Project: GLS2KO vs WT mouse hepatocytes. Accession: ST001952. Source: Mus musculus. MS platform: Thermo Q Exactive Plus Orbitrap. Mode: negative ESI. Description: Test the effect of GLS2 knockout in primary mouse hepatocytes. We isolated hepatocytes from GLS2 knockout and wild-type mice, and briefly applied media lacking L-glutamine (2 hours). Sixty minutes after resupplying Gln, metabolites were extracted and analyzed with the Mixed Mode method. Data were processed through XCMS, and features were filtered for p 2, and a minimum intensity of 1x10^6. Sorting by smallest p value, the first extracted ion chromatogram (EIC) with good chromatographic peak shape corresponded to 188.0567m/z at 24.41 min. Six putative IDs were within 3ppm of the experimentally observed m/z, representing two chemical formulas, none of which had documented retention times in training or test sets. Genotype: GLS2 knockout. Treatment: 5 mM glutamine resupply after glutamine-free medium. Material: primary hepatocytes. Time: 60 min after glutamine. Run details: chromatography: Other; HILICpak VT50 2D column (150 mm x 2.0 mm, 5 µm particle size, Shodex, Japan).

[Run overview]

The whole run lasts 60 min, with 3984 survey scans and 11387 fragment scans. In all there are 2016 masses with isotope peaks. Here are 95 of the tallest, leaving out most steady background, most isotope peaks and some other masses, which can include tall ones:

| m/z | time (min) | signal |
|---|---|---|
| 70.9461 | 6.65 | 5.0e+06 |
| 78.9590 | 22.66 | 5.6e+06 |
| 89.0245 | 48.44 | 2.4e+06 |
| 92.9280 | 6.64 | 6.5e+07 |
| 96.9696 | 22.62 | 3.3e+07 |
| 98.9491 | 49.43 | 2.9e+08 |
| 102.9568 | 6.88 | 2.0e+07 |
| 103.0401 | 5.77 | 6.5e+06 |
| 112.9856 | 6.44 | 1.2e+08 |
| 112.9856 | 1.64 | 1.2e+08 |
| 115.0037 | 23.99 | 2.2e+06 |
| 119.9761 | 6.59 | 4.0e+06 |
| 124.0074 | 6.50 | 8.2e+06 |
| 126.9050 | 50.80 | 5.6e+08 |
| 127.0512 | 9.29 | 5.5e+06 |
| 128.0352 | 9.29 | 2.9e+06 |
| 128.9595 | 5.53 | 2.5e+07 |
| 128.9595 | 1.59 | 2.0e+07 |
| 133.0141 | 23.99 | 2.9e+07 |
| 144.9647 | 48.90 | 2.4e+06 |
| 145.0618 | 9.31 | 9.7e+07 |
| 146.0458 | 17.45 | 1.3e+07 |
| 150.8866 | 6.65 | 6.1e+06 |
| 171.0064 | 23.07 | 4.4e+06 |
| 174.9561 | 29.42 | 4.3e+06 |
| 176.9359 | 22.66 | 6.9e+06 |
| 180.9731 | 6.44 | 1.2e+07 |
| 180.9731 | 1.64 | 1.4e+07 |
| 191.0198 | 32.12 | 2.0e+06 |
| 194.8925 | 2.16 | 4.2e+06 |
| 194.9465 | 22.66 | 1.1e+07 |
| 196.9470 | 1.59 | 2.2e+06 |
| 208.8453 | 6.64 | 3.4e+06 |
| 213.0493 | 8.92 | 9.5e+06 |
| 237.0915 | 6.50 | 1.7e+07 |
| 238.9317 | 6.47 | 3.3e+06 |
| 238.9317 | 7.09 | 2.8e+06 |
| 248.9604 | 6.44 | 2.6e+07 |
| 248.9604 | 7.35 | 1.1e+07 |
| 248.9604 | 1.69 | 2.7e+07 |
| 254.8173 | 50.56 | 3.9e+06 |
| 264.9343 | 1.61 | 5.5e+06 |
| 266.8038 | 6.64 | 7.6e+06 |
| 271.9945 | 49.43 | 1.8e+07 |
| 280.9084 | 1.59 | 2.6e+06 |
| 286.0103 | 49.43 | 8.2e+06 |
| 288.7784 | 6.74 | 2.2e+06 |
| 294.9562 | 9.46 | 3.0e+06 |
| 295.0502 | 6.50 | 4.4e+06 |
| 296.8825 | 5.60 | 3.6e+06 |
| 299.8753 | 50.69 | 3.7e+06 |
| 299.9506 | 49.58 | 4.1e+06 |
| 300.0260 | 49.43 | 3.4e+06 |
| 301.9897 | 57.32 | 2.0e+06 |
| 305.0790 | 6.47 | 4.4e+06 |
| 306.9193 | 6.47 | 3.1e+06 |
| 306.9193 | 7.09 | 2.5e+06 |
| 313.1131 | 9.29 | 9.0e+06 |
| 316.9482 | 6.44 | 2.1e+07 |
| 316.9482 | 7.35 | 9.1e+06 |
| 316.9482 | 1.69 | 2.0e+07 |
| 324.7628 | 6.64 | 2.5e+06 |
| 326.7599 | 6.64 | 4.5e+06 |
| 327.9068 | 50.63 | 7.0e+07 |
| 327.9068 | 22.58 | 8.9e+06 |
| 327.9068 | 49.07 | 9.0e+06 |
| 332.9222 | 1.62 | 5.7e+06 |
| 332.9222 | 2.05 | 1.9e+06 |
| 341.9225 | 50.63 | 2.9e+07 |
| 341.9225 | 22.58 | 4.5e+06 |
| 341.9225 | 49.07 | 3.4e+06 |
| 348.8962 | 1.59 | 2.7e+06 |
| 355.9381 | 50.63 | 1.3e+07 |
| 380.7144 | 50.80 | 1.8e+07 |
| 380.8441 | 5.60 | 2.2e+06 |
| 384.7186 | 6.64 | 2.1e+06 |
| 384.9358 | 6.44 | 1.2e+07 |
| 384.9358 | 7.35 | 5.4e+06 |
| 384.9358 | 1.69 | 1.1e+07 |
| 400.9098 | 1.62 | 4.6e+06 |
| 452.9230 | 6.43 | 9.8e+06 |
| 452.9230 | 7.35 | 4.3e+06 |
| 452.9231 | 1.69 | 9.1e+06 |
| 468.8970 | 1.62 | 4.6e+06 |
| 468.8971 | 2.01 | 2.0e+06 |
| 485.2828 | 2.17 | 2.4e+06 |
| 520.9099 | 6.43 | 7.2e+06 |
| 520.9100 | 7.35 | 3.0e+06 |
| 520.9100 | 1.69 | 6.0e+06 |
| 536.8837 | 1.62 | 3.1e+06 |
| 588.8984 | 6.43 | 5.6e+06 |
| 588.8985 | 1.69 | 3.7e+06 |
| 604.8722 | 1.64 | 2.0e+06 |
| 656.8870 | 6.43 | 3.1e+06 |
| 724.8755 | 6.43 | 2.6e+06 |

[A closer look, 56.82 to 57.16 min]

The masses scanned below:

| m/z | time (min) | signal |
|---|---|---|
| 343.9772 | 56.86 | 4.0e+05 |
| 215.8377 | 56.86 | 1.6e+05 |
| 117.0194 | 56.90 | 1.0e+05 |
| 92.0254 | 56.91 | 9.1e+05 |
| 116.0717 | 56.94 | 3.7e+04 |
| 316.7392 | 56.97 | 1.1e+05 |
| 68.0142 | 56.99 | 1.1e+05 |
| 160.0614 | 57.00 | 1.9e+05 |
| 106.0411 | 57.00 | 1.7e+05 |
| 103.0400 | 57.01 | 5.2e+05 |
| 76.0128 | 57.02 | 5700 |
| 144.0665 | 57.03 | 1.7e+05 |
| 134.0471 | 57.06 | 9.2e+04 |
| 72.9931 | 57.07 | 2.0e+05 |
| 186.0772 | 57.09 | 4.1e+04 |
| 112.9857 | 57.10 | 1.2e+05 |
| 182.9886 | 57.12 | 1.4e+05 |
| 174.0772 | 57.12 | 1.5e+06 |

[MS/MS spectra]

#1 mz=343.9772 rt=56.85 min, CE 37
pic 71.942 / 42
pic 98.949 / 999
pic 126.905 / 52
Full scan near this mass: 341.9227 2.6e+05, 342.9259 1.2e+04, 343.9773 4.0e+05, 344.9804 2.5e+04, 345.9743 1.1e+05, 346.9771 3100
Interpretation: Likely inorganic or metal-containing ion. (p = 0.80)

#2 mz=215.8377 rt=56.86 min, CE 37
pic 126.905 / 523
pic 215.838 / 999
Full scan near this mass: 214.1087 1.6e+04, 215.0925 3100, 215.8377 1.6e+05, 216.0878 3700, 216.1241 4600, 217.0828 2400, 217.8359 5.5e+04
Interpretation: Likely inorganic or metal-containing ion. (p = 0.65)

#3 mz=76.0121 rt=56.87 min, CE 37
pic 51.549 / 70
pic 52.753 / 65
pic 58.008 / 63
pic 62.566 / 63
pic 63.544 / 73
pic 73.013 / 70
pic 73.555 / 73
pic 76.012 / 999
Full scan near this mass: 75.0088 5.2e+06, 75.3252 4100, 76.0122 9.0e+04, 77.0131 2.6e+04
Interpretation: Ion formula C2H3O3-; adduct and structure open. The selected precursor is its M+1 isotope peak.

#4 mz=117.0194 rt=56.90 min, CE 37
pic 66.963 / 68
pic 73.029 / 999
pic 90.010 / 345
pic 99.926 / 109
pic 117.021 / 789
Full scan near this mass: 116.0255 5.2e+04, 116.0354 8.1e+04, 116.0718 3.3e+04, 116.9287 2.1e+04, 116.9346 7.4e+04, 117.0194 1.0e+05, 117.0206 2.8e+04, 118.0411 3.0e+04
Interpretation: Likely formula C4H6O4 ([M-H]-, ion C4H5O4-). (p = 0.87) The spectrum may be mixed.
Peak formulas, by exact mass:
- 73.029 = C3H5O2- (CO2 lost)
- 117.021 = C4H5O4- (precursor)
Structure candidates for C4H6O4 [M-H]-, most likely first:
- Succinic acid, O=C(O)CCC(=O)O, p=8%
- CC(O)C(=O)C(=O)O, p=6%
- 2-(2-hydroxyoxiran-2-yl)acetic acid, O=C(O)CC1(O)CO1, p=6%
- Methylmalonic acid, CC(C(=O)O)C(=O)O, p=3%
- none of these, p=77%

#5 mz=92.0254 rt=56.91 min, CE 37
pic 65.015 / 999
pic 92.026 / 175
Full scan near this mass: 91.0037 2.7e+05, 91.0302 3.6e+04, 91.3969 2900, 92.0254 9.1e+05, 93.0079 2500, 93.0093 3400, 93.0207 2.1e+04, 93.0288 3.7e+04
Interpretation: Likely formula C4H3N3 ([M-H]-, ion C4H2N3-). A better scan would help confirm this. (p = 0.87).
Peak formulas, by exact mass:
- 65.015 = C3HN2- (HCN lost)
- 92.026 = C4H2N3- (precursor)

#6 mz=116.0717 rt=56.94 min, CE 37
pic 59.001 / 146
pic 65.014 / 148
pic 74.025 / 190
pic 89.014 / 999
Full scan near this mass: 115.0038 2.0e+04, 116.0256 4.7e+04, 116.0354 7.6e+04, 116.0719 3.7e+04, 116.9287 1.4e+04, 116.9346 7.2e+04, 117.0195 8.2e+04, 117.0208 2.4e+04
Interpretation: Tentative composition C5H10NO2-. Possibly formed in the source. The spectrum may be mixed.

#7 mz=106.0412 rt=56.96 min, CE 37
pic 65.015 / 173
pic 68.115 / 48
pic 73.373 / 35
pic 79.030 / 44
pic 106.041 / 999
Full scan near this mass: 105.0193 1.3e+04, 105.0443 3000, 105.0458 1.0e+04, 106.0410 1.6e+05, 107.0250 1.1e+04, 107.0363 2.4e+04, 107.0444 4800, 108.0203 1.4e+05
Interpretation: Ion formula C5H4N3-; adduct and structure open. (p = 1.00).
Peak formulas, by exact mass:
- 65.015 = C3HN2- (C2H3N lost)
- 79.030 = C4H3N2- (HCN lost)
- 106.041 = C5H4N3- (precursor)

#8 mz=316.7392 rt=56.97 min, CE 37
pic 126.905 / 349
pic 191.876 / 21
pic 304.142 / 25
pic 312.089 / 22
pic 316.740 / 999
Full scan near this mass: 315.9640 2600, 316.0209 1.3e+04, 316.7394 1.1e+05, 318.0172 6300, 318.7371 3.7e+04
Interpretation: Likely inorganic or metal-containing ion. (p = 0.65)

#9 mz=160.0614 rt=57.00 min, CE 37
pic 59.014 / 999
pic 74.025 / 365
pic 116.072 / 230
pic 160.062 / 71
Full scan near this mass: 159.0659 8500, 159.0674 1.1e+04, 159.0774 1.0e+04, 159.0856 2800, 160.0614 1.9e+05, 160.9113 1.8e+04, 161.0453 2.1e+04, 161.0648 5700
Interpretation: Likely formula C6H11NO4 ([M-H]-, ion C6H10NO4-). (p = 0.96).
Peak formulas, by exact mass:
- 59.014 = C2H3O2- (C4H7NO2 lost)
- 74.025 = C2H4NO2- (C4H6O2 lost)
- 116.072 = C5H10NO2- (CO2 lost)
- 160.062 = C6H10NO4- (precursor)
Structure candidates for C6H11NO4 [M-H]-, most likely first:
- 4-[acetyl(hydroxy)amino]butanoic acid, CC(=O)N(O)CCCC(=O)O, p=25%
- none of these, p=75%

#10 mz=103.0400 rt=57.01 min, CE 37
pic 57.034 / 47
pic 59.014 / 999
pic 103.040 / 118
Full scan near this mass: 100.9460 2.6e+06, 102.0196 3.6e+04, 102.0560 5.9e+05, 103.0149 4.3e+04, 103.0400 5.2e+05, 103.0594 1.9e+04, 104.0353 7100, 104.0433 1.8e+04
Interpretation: Ion formula C4H7O3-; adduct and structure open. (p = 1.00).
Peak formulas, by exact mass:
- 57.034 = C3H5O- (CH2O2 lost)
- 59.014 = C2H3O2- (C2H4O lost)
- 103.040 = C4H7O3- (precursor)

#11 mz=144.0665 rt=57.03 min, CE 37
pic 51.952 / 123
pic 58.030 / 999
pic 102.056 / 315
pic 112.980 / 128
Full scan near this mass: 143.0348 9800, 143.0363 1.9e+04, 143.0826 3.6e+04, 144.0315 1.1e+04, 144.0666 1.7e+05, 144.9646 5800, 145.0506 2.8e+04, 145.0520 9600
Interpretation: Tentatively 4-acetamidobutanoate, CC(=O)NCCCC(=O)O (C6H11NO3, [M-H]-). (p = 0.60).
Peak formulas, by exact mass:
- 58.030 = C2H4NO- (C4H6O2 lost)
- 102.056 = C4H8NO2- (C2H2O lost)
Structure candidates for C6H11NO3 [M-H]-, most likely first:
- 4-acetamidobutanoate, CC(=O)NCCCC(=O)O, p=60%
- 2-acetamidobutanoic acid, CCC(NC(C)=O)C(=O)O, p=8%
- none of these, p=32%

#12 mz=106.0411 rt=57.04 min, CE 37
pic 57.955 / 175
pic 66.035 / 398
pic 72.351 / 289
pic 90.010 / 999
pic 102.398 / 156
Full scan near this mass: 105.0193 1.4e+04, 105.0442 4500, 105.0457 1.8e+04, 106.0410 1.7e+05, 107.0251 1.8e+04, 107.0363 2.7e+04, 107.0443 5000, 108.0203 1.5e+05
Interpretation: Ion formula C5H4N3-; adduct and structure open. (p = 0.96).
Peak formulas, by exact mass:
- 66.035 = C4H4N- (CN2 lost)
- 90.010 = C4N3- (CH4 lost)

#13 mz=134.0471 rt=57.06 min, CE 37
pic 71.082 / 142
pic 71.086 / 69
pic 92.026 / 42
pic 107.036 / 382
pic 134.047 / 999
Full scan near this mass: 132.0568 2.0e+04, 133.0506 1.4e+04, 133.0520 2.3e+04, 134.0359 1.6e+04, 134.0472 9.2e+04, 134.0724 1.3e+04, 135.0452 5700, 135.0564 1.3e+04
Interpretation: Ion formula C5H4N5-; adduct and structure open. (p = 1.00).
Peak formulas, by exact mass:
- 92.026 = C4H2N3- (CH2N2 lost)
- 107.036 = C4H3N4- (HCN lost)
- 134.047 = C5H4N5- (precursor)

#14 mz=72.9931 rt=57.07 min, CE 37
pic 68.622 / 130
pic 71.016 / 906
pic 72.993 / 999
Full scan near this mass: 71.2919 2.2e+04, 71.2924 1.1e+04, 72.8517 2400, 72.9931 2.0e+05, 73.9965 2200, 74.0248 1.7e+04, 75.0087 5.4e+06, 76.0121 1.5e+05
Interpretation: Tentative composition C2HO3-. Possibly formed in the source. Some main peaks are unassigned, so the spectrum may be mixed.

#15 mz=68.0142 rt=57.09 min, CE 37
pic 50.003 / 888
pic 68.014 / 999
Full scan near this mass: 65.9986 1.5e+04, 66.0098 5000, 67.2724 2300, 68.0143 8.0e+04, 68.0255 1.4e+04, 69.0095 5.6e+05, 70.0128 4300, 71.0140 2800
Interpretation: Tentative composition C3H2NO-. Another ion of the same compound would help confirm this. (p = 0.82).
Peak formulas, by exact mass:
- 50.003 = C3N- (H2O lost)
- 68.014 = C3H2NO- (precursor)

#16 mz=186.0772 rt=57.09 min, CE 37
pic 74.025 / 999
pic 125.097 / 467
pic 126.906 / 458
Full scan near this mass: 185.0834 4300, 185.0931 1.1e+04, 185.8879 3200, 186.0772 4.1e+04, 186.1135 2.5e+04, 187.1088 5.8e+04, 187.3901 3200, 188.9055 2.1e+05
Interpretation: Tentative composition C8H12NO4-. (p = 0.56).
Peak formulas, by exact mass:
- 74.025 = C2H4NO2- (C6H8O2 lost)

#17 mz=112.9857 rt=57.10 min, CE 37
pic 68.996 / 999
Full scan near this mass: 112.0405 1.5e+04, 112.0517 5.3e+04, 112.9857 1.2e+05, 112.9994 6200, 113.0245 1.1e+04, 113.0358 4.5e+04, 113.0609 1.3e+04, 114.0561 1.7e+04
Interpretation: Ion formula C2F3O2-; adduct and structure open. Possibly formed in the source. (p = 0.94).
Peak formulas, by exact mass:
- 68.996 = CF3- (CO2 lost)

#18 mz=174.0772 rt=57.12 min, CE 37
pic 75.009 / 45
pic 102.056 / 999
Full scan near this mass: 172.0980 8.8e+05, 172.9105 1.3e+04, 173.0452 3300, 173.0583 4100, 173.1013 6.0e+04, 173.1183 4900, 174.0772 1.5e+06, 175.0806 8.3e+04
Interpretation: Likely formula C7H13NO4 ([M-H]-, ion C7H12NO4-). (p = 0.98).
Peak formulas, by exact mass:
- 75.009 = C2H3O3- (C5H9NO lost)
- 102.056 = C4H8NO2- (C3H4O2 lost)

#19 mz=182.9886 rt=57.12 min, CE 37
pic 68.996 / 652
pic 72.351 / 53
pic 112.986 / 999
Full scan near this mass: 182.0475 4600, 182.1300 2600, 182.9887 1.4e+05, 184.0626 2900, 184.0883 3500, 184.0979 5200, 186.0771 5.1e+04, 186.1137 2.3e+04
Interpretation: Ion formula C3HF6O2-; adduct and structure open. (p = 0.99).
Peak formulas, by exact mass:
- 68.996 = CF3- (C2HF3O2 lost)
- 112.986 = C2F3O2- (CHF3 lost)

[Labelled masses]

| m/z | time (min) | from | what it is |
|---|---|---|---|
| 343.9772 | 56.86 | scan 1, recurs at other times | probably an inorganic or metal-containing ion (perhaps background, or a peak's tail) |
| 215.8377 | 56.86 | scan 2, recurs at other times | probably an inorganic or metal-containing ion (perhaps background, or a peak's tail) |
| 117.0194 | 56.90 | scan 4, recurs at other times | probably C4H6O4 [M-H]- (the spectrum may be mixed) (perhaps background, or a peak's tail) |
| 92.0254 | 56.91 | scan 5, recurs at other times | probably C4H3N3 [M-H]- (perhaps background, or a peak's tail) |
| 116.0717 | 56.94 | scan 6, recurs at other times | tentatively C5H10NO2- (the spectrum may be mixed) (perhaps background, or a peak's tail) |
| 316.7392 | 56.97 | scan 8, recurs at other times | probably an inorganic or metal-containing ion (perhaps background, or a peak's tail) |
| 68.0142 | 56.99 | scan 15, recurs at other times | tentatively C3H2NO- (perhaps background, or a peak's tail) |
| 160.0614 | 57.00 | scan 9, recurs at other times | probably C6H11NO4 [M-H]- (perhaps background, or a peak's tail) |
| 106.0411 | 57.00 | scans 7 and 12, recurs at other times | C5H4N3- (perhaps background, or a peak's tail) |
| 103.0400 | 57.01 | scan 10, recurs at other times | C4H7O3- (perhaps background, or a peak's tail) |
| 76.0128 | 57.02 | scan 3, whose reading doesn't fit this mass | unassigned |
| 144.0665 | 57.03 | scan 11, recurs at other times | tentatively 4-acetamidobutanoate, C6H11NO3 [M-H]- (perhaps background, or a peak's tail) |
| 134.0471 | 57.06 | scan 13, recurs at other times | C5H4N5- (perhaps background, or a peak's tail) |
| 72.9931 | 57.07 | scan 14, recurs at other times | tentatively C2HO3- (the spectrum may be mixed) (perhaps background, or a peak's tail) |
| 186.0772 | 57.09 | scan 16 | tentatively C8H12NO4- |
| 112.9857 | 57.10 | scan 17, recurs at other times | C2F3O2- (perhaps background, or a peak's tail) |
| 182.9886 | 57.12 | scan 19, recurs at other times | C3HF6O2- (perhaps background, or a peak's tail) |
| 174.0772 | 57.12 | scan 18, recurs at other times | probably C7H13NO4 [M-H]- (perhaps background, or a peak's tail) |